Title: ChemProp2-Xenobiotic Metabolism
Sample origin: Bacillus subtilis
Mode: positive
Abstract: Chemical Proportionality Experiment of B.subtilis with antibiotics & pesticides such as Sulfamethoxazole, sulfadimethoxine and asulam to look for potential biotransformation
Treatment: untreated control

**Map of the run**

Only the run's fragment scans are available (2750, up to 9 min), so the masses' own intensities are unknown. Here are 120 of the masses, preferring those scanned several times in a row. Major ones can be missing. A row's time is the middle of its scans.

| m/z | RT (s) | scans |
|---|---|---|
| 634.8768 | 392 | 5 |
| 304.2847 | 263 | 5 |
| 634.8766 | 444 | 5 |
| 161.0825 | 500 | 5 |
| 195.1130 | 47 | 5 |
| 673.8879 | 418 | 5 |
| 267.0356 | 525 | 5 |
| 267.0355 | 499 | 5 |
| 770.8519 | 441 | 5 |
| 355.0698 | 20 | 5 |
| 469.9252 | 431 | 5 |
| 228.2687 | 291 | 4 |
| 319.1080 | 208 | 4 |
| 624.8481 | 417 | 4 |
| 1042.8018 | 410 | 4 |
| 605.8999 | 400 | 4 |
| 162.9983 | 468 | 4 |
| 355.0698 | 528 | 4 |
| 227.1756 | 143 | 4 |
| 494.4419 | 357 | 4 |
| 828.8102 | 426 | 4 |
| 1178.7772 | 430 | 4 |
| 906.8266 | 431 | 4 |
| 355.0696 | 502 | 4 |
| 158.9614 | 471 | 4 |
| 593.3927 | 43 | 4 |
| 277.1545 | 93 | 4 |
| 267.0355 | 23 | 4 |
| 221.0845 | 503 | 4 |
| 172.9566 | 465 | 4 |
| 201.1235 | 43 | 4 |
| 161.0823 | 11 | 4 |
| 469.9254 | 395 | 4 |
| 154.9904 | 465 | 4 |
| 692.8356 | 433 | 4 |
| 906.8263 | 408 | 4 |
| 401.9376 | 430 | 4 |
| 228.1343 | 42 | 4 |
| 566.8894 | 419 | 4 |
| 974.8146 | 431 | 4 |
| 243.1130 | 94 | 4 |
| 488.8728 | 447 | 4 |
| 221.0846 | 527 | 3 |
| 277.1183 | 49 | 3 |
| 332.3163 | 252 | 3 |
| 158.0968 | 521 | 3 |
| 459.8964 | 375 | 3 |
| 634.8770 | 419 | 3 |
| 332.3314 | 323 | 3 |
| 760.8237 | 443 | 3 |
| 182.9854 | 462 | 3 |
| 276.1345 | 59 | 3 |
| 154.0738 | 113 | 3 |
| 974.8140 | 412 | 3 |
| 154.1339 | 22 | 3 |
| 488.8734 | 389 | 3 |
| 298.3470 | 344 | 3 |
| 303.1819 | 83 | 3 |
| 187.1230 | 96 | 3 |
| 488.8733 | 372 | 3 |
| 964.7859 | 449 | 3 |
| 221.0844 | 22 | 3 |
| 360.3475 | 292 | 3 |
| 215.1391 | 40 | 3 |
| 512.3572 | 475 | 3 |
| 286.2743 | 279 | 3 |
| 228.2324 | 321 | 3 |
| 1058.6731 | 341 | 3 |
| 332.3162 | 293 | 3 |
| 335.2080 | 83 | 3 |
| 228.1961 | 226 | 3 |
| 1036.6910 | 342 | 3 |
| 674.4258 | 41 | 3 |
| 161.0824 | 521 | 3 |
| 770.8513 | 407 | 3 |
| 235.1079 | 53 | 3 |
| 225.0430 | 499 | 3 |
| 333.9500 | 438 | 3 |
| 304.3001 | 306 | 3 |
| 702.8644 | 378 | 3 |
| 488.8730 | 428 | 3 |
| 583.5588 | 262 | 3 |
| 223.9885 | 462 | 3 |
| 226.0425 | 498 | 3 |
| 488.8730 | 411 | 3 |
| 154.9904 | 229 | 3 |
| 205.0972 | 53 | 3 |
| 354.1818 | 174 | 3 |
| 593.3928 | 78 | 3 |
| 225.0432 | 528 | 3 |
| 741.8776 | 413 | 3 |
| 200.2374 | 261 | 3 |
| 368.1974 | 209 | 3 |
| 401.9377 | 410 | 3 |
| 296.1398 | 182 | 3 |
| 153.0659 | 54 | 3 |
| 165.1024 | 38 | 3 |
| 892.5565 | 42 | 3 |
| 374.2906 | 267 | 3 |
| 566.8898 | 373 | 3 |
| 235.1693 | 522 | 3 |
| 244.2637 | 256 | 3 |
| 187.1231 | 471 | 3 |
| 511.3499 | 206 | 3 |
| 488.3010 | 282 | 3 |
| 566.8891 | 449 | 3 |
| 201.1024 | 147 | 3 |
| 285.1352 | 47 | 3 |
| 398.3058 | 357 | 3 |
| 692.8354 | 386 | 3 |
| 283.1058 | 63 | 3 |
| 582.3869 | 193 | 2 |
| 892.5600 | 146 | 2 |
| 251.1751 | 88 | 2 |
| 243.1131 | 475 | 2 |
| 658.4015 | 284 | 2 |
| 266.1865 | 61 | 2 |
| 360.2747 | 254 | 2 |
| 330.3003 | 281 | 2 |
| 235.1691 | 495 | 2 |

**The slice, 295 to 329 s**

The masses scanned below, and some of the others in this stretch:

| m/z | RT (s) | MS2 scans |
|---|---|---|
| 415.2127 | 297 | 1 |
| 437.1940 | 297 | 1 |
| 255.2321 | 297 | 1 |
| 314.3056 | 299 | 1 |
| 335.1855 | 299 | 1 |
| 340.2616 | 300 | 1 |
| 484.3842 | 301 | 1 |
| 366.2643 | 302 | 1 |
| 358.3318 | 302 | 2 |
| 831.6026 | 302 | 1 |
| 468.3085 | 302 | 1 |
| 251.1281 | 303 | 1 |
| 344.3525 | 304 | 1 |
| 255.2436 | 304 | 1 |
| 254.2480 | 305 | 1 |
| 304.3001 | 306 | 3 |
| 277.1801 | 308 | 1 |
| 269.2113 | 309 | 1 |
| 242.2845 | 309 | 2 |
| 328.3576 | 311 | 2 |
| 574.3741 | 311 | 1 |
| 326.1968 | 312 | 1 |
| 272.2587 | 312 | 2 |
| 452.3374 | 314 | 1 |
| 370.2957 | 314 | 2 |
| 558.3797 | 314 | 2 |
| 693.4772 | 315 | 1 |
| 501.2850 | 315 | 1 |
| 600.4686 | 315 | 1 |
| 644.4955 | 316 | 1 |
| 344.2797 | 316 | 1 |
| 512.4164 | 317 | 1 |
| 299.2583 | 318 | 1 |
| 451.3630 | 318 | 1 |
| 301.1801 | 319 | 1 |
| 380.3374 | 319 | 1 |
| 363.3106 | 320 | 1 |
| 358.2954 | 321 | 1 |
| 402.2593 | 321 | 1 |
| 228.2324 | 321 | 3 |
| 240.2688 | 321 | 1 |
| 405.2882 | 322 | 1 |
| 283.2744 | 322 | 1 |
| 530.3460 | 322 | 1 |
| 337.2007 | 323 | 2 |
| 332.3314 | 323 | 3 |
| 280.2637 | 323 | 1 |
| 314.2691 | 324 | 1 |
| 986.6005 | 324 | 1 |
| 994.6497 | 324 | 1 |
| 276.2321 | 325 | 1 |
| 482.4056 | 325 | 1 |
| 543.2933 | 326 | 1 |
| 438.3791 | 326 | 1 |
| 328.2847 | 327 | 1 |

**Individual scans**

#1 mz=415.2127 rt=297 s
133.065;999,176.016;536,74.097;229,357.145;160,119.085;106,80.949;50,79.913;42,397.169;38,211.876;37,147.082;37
Likely formula C24H30O6 ([M+H]+, ion C24H31O6+). This scan alone may not settle the call.
Ranked candidates for C24H30O6 [M+H]+:
0.14 Dimethyldibenzylidene sorbitol, Cc1ccc(C2OC3COC(c4ccc(C)c(C)c4)OC3C(C(O)CO)O2)cc1C
0.04 Cc1ccc(C2OCC(C3OC(c4ccc(C)c(C)c4)OC3C(O)CO)O2)cc1C
0.04 CCc1ccc(C2OC3COC(c4ccc(CC)cc4)OC3C(C(O)CO)O2)cc1
0.03 Cc1cc(C)cc(C2OC3COC(c4cc(C)cc(C)c4)OC3C(C(O)CO)O2)c1
0.03 Cc1ccc(C2OC3COC(c4ccc(C)cc4C)OC3C(C(O)CO)O2)c(C)c1
0.72 something else
Peaks:
m/z 119.085 C9H11+
m/z 133.065 C9H9O+

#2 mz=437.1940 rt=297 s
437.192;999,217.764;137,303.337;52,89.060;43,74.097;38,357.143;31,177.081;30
Comes out with scan 1, and together they fit one molecule, C24H30O6, as [M+H]+ there and [M+Na]+ here. From this scan alone: By mass alone: 89.060 C4H9O2+, 74.097 C4H12N+. Possible markers: 89.060 (polyethylene glycol unit).

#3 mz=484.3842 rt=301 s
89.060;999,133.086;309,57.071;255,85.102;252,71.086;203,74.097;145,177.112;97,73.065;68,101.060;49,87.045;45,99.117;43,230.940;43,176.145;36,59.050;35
Tentatively CCCCCCCCCCOCCOCCOCCOCCOCCOCCOCCO or a related isomer (C24H50O8, [M+NH4]+). Likely class: Organooxygen compounds.
Peaks:
m/z 57.071 C4H9+
m/z 71.086 C5H11+
m/z 73.065 C4H9O+
m/z 85.102 C6H13+
m/z 87.045 C4H7O2+
m/z 89.060 C4H9O2+
m/z 99.117 C7H15+
m/z 101.060 C5H9O2+
m/z 133.086 C6H13O3+
m/z 177.112 C8H17O4+

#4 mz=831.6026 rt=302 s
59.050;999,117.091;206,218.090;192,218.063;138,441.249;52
[M+H]+ of C42H86O15, probably CC(O)COC(C)COC(C)COC(C)COC(C)COC(C)COC(C)COC(C)COC(C)COC(C)COC(C)COC(C)COC(C)COC(C)CO. Likely class: Organooxygen compounds. This scan alone may not settle the call.
Ranked candidates for C42H86O15 [M+H]+:
0.74 CC(O)COC(C)COC(C)COC(C)COC(C)COC(C)COC(C)COC(C)COC(C)COC(C)COC(C)COC(C)COC(C)COC(C)CO
0.26 something else
Peaks:
m/z 59.050 C3H7O+
m/z 117.091 C6H13O2+
m/z 441.249 C23H37O8+

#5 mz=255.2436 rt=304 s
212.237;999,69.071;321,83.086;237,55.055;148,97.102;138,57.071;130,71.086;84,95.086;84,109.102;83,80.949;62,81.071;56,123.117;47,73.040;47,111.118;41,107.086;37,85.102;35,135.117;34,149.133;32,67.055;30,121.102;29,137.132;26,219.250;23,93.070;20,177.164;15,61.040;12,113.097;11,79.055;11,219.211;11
Tentative composition C15H31N2O+.
Peaks:
m/z 55.055 C4H7+
m/z 57.071 C4H9+
m/z 69.071 C5H9+
m/z 71.086 C5H11+
m/z 73.040 C2H5N2O+
m/z 81.071 C6H9+
m/z 83.086 C6H11+
m/z 95.086 C7H11+
m/z 97.102 C7H13+
m/z 109.102 C8H13+
m/z 111.118 C8H15+
m/z 123.117 C9H15+
m/z 212.237 C14H30N+ (loss of HNCO)

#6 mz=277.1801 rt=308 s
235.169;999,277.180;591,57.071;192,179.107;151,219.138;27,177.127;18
Composition C17H25O3+; not identified further. Possibly formed in the source.
Peaks:
m/z 57.071 C4H9+
m/z 179.107 C11H15O2+ (loss of C6H10O)
m/z 235.169 C15H23O2+ (loss of C2H2O)
m/z 277.180 C17H25O3+ (precursor)

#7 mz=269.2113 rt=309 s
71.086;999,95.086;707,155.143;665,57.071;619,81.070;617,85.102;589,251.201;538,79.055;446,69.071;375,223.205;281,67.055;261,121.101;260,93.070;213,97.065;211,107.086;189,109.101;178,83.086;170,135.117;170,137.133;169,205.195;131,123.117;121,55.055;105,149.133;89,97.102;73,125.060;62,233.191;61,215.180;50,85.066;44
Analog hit: 8-hydroxy-8-(3-octyloxiran-2-yl)octanoic acid | CCCCCCCCC1OC1C(O)CCCCCCC(=O)O | [M+H-H2O]+ | delta -28.0313 | -C2H4. That gives C16H29O3+. The scaffold is a hypothesis.
Peaks:
m/z 55.055 C4H7+
m/z 57.071 C4H9+
m/z 67.055 C5H7+
m/z 69.071 C5H9+
m/z 71.086 C5H11+
m/z 79.055 C6H7+
m/z 81.070 C6H9+
m/z 83.086 C6H11+
m/z 85.066 C5H9O+
m/z 85.102 C6H13+
m/z 93.070 C7H9+
m/z 95.086 C7H11+
m/z 97.065 C6H9O+
m/z 97.102 C7H13+
m/z 107.086 C8H11+
m/z 109.101 C8H13+
m/z 121.101 C9H13+
m/z 123.117 C9H15+
m/z 135.117 C10H15+
m/z 137.133 C10H17+
m/z 149.133 C11H17+
m/z 155.143 C10H19O+
m/z 205.195 C15H25+ (loss of CH2O2 + H2O)
m/z 215.180 C16H23+ (loss of 3 H2O)
m/z 223.205 C15H27O+ (loss of CH2O2)
m/z 233.191 C16H25O+ (loss of 2 H2O)
m/z 251.201 C16H27O2+ (loss of H2O)

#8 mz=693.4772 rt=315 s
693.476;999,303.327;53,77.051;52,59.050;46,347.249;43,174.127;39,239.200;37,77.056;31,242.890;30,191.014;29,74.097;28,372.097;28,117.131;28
Tentative composition C34H70NaO12+. This ion alone may not settle the call.

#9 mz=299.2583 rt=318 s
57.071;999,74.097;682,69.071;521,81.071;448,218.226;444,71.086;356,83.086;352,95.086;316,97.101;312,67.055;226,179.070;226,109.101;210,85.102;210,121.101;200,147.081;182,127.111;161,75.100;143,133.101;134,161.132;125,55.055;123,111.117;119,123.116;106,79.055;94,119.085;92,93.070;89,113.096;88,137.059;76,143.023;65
Composition C18H35O3+; not identified further.
Peaks:
m/z 55.055 C4H7+
m/z 57.071 C4H9+
m/z 67.055 C5H7+
m/z 69.071 C5H9+
m/z 71.086 C5H11+
m/z 79.055 C6H7+
m/z 81.071 C6H9+
m/z 83.086 C6H11+
m/z 85.102 C6H13+
m/z 93.070 C7H9+
m/z 95.086 C7H11+
m/z 97.101 C7H13+
m/z 109.101 C8H13+
m/z 111.117 C8H15+
m/z 113.096 C7H13O+
m/z 119.085 C9H11+
m/z 121.101 C9H13+
m/z 123.116 C9H15+
m/z 127.111 C8H15O+
m/z 133.101 C10H13+
m/z 161.132 C12H17+

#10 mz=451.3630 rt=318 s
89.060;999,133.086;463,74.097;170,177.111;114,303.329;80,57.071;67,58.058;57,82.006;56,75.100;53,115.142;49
Tentatively Hexaethylene glycol monododecyl ether, CCCCCCCCCCCCOCCOCCOCCOCCOCCOCCO or a related isomer (C24H50O7, [M+H]+). Likely class: Organooxygen compounds. This scan alone may not settle the call.
Peaks:
m/z 57.071 C4H9+

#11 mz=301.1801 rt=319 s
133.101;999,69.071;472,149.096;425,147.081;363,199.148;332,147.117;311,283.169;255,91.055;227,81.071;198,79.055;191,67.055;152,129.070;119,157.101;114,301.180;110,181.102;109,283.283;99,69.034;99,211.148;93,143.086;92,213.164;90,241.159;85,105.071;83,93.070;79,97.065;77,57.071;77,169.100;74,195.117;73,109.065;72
Composition C19H25O3+; not identified further.
Peaks:
m/z 57.071 C4H9+
m/z 67.055 C5H7+
m/z 69.034 C4H5O+
m/z 69.071 C5H9+
m/z 79.055 C6H7+
m/z 81.071 C6H9+
m/z 91.055 C7H7+
m/z 93.070 C7H9+
m/z 97.065 C6H9O+
m/z 105.071 C8H9+
m/z 109.065 C7H9O+
m/z 129.070 C10H9+
m/z 133.101 C10H13+
m/z 143.086 C11H11+
m/z 147.081 C10H11O+
m/z 147.117 C11H15+
m/z 149.096 C10H13O+
m/z 157.101 C12H13+
m/z 181.102 C14H13+
m/z 195.117 C15H15+
m/z 199.148 C15H19+
m/z 211.148 C16H19+ (loss of C3H6O3)
m/z 213.164 C16H21+ (loss of C3H4O3)
m/z 241.159 C17H21O+ (loss of C2H4O2)
m/z 283.169 C19H23O2+ (loss of H2O)
m/z 301.180 C19H25O3+ (precursor)

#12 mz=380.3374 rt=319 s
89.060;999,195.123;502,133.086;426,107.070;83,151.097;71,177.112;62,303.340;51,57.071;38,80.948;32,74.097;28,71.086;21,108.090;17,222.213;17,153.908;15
Tentatively 3,6,9,12-Tetraoxatetracosan-1-ol, CCCCCCCCCCCCOCCOCCOCCOCCO or a related isomer (C20H42O5, [M+NH4]+). Likely class: Organooxygen compounds.
Peaks:
m/z 107.070 C4H11O3+
m/z 151.097 C6H15O4+
m/z 195.123 C8H19O5+

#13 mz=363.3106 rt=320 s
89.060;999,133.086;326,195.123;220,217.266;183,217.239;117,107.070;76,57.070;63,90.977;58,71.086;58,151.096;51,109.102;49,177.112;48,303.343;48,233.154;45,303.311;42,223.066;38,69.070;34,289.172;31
Appears at about the same time as scan 12, and the two masses fit one molecule, C20H42O5, as [M+NH4]+ there and [M+H]+ here. The ion is then C20H43O5+.
Peaks:
m/z 57.070 C4H9+
m/z 71.086 C5H11+
m/z 107.070 C4H11O3+
m/z 109.102 C8H13+
m/z 195.123 C8H19O5+

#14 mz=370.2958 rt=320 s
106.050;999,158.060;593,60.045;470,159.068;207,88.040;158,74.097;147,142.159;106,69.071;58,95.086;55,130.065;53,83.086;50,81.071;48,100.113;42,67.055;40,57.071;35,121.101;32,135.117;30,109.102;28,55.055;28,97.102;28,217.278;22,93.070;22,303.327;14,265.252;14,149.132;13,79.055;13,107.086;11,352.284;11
Composition C21H40NO4+; not identified further. Likely class: Carboxylic acids and derivatives.
Peaks:
m/z 60.045 C2H6NO+
m/z 67.055 C5H7+
m/z 69.071 C5H9+
m/z 74.097 C4H12N+
m/z 81.071 C6H9+
m/z 83.086 C6H11+
m/z 88.040 C3H6NO2+
m/z 95.086 C7H11+
m/z 100.113 C6H14N+
m/z 106.050 C3H8NO3+
m/z 130.065 C9H8N+
m/z 142.159 C9H20N+

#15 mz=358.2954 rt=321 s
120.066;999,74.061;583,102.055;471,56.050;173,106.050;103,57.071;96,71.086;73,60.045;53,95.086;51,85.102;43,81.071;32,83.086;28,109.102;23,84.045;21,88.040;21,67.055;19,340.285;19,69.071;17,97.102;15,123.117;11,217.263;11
C20H39NO4, seen as [M+H]+. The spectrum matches Thr-C16:0, CCCCCCCCCCCCCCCC(=O)NC(C(=O)O)C(C)O (MSI level 2). The spectrum does not separate it from CCCCCCCCCCCCCCCC(=O)NC(CCO)C(=O)O.
Peaks:
m/z 56.050 C3H6N+
m/z 57.071 C4H9+
m/z 67.055 C5H7+
m/z 69.071 C5H9+
m/z 71.086 C5H11+
m/z 74.061 C3H8NO+
m/z 81.071 C6H9+
m/z 83.086 C6H11+
m/z 84.045 C4H6NO+
m/z 85.102 C6H13+
m/z 95.086 C7H11+
m/z 97.102 C7H13+
m/z 102.055 C4H8NO2+
m/z 109.102 C8H13+
m/z 120.066 C4H10NO3+
m/z 123.117 C9H15+
m/z 340.285 C20H38NO3+ (loss of H2O)

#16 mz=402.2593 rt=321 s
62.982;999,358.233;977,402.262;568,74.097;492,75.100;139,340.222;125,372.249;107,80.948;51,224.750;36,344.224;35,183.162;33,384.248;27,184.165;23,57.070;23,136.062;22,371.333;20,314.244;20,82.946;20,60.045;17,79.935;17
Appears at about the same time as scan 15, and the two masses fit one molecule, C20H39NO4, as [M+H]+ there and [M+2Na-H]+ here. Without that clue: Precursor loses CH2O to 372.249. By mass alone: 74.097 C4H12N+.

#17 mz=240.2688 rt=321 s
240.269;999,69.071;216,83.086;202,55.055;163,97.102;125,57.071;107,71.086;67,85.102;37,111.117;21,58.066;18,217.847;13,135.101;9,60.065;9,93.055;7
Composition C16H34N+; not identified further.
Peaks:
m/z 55.055 C4H7+
m/z 57.071 C4H9+
m/z 58.066 C3H8N+
m/z 69.071 C5H9+
m/z 71.086 C5H11+
m/z 83.086 C6H11+
m/z 85.102 C6H13+
m/z 97.102 C7H13+
m/z 111.117 C8H15+
m/z 240.269 C16H34N+ (precursor)

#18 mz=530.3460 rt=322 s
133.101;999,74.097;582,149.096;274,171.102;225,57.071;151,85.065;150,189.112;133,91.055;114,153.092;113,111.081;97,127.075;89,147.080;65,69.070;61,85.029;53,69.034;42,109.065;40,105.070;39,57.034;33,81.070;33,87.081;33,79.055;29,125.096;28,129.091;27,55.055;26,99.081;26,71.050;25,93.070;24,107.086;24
Composition C31H48NO6+; not identified further.
Peaks:
m/z 57.071 C4H9+
m/z 69.034 C4H5O+
m/z 69.070 C5H9+
m/z 85.029 C4H5O2+
m/z 85.065 C5H9O+
m/z 91.055 C7H7+
m/z 111.081 C7H11O+
m/z 127.075 C7H11O2+
m/z 133.101 C10H13+
m/z 147.080 C10H11O+
m/z 149.096 C10H13O+
m/z 153.092 C9H13O2+
m/z 171.102 C9H15O3+
m/z 189.112 C9H17O4+

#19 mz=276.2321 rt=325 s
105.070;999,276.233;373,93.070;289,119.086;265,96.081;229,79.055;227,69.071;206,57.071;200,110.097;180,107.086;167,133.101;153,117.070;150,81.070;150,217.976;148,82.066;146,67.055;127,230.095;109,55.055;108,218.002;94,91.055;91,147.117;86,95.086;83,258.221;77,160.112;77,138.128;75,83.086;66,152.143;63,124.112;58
Composition C18H30NO+; not identified further.
Peaks:
m/z 55.055 C4H7+
m/z 57.071 C4H9+
m/z 67.055 C5H7+
m/z 69.071 C5H9+
m/z 79.055 C6H7+
m/z 81.070 C6H9+
m/z 82.066 C5H8N+
m/z 83.086 C6H11+
m/z 91.055 C7H7+
m/z 93.070 C7H9+
m/z 95.086 C7H11+
m/z 96.081 C6H10N+
m/z 105.070 C8H9+
m/z 107.086 C8H11+
m/z 110.097 C7H12N+
m/z 117.070 C9H9+
m/z 119.086 C9H11+
m/z 124.112 C8H14N+
m/z 133.101 C10H13+
m/z 138.128 C9H16N+
m/z 147.117 C11H15+
m/z 152.143 C10H18N+
m/z 160.112 C11H14N+
m/z 276.233 C18H30NO+ (precursor)

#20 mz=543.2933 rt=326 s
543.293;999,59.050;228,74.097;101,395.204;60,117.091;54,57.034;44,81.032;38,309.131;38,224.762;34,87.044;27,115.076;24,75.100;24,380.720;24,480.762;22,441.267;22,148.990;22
By mass alone: 117.091 C6H13O2+, 115.076 C6H11O2+, 87.044 C4H7O2+.

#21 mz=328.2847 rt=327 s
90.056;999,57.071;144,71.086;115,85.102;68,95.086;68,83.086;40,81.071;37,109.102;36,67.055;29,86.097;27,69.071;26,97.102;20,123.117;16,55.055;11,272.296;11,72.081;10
Neutral formula C19H37NO3 ([M+H]+); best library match Ala-C16:0, SMILES C(=O)(O)C(C)NC(=O)CCCCCCCCCCCCCCC. Branching and double-bond position are not determined by this spectrum.
Peaks:
m/z 55.055 C4H7+
m/z 57.071 C4H9+
m/z 67.055 C5H7+
m/z 69.071 C5H9+
m/z 71.086 C5H11+
m/z 81.071 C6H9+
m/z 83.086 C6H11+
m/z 85.102 C6H13+
m/z 90.056 C3H8NO2+
m/z 95.086 C7H11+
m/z 97.102 C7H13+
m/z 109.102 C8H13+
m/z 123.117 C9H15+

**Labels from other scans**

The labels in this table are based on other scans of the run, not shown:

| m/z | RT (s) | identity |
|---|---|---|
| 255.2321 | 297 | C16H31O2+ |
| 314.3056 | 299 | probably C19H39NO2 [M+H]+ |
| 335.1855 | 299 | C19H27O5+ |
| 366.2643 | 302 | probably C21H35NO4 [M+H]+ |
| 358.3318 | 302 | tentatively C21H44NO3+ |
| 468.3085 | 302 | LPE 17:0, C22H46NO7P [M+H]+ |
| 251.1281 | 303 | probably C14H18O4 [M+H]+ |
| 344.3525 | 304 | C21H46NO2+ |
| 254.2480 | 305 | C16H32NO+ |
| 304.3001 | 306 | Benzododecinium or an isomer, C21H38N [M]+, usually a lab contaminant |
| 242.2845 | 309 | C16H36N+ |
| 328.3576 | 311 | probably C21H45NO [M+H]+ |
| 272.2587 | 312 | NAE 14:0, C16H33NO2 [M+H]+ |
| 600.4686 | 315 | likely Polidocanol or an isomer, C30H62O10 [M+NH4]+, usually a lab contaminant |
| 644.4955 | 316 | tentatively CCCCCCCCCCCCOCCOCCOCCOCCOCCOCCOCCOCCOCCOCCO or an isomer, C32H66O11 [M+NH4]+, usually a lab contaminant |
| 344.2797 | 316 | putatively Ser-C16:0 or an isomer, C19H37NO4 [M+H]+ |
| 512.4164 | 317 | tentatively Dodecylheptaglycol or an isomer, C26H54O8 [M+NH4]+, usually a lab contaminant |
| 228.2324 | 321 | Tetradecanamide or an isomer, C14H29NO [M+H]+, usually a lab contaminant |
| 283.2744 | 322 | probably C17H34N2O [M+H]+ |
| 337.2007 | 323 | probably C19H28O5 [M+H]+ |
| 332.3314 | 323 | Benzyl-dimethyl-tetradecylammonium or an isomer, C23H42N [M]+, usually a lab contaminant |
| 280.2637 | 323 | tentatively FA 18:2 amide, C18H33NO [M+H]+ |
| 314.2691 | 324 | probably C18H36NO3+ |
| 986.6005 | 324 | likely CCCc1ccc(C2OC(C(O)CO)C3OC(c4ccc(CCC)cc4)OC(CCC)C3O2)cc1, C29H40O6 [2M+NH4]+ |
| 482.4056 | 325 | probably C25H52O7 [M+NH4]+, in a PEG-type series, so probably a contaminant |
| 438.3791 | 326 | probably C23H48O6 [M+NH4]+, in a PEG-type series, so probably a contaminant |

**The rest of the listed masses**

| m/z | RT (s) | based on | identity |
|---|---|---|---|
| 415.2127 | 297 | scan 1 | probably C24H30O6 [M+H]+ |
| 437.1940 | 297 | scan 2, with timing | probably [M+Na]+ of the molecule that gives 415.2127 (C24H30O6) |
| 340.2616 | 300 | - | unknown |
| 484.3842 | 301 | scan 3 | tentatively CCCCCCCCCCOCCOCCOCCOCCOCCOCCOCCO or an isomer, C24H50O8 [M+NH4]+, usually a lab contaminant |
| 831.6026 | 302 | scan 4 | likely CC(O)COC(C)COC(C)COC(C)COC(C)COC(C)COC(C)COC(C)COC(C)COC(C)COC(C)COC(C)COC(C)COC(C)CO, C42H86O15 [M+H]+, usually a lab contaminant |
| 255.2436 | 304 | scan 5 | tentatively C15H31N2O+ |
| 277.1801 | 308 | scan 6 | C17H25O3+ |
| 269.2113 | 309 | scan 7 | C16H29O3+ |
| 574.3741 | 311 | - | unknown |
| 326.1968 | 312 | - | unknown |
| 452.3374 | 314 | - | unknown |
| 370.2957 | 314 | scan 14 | C21H40NO4+ |
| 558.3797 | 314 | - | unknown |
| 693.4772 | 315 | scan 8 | tentatively C34H70NaO12+ |
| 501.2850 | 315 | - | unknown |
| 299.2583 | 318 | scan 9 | C18H35O3+ |
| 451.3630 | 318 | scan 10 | tentatively Hexaethylene glycol monododecyl ether or an isomer, C24H50O7 [M+H]+, usually a lab contaminant |
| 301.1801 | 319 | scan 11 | C19H25O3+ |
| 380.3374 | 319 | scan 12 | tentatively 3,6,9,12-Tetraoxatetracosan-1-ol or an isomer, C20H42O5 [M+NH4]+, usually a lab contaminant |
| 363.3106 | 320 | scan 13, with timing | probably [M+H]+ of the molecule that gives 380.3374 (tentatively 3,6,9,12-Tetraoxatetracosan-1-ol or an isomer), usually a lab contaminant |
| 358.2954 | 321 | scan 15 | putatively Thr-C16:0 or an isomer, C20H39NO4 [M+H]+ |
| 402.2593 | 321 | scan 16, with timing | probably [M+2Na-H]+ of the molecule that gives 358.2954 (putatively Thr-C16:0 or an isomer) |
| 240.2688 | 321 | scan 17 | C16H34N+ |
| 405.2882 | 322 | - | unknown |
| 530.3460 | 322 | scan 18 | C31H48NO6+ |
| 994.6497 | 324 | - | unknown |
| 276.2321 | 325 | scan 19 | C18H30NO+ |
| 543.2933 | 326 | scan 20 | unknown |
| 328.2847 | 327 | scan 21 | putatively Ala-C16:0 or an isomer, C19H37NO3 [M+H]+ |

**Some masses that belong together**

- At 297 s, 2 masses probably come from one molecule, C24H30O6: 415.2127 [M+H]+ and 437.1940 [M+Na]+.
- At 319 s, 2 masses probably come from one molecule, tentatively 3,6,9,12-Tetraoxatetracosan-1-ol or an isomer (C20H42O5), usually a lab contaminant: 380.3374 [M+NH4]+ and 363.3106 [M+H]+.
- At 321 s, 2 masses probably come from one molecule, putatively Thr-C16:0 or an isomer (C20H39NO4): 358.2954 [M+H]+ and 402.2593 [M+2Na-H]+.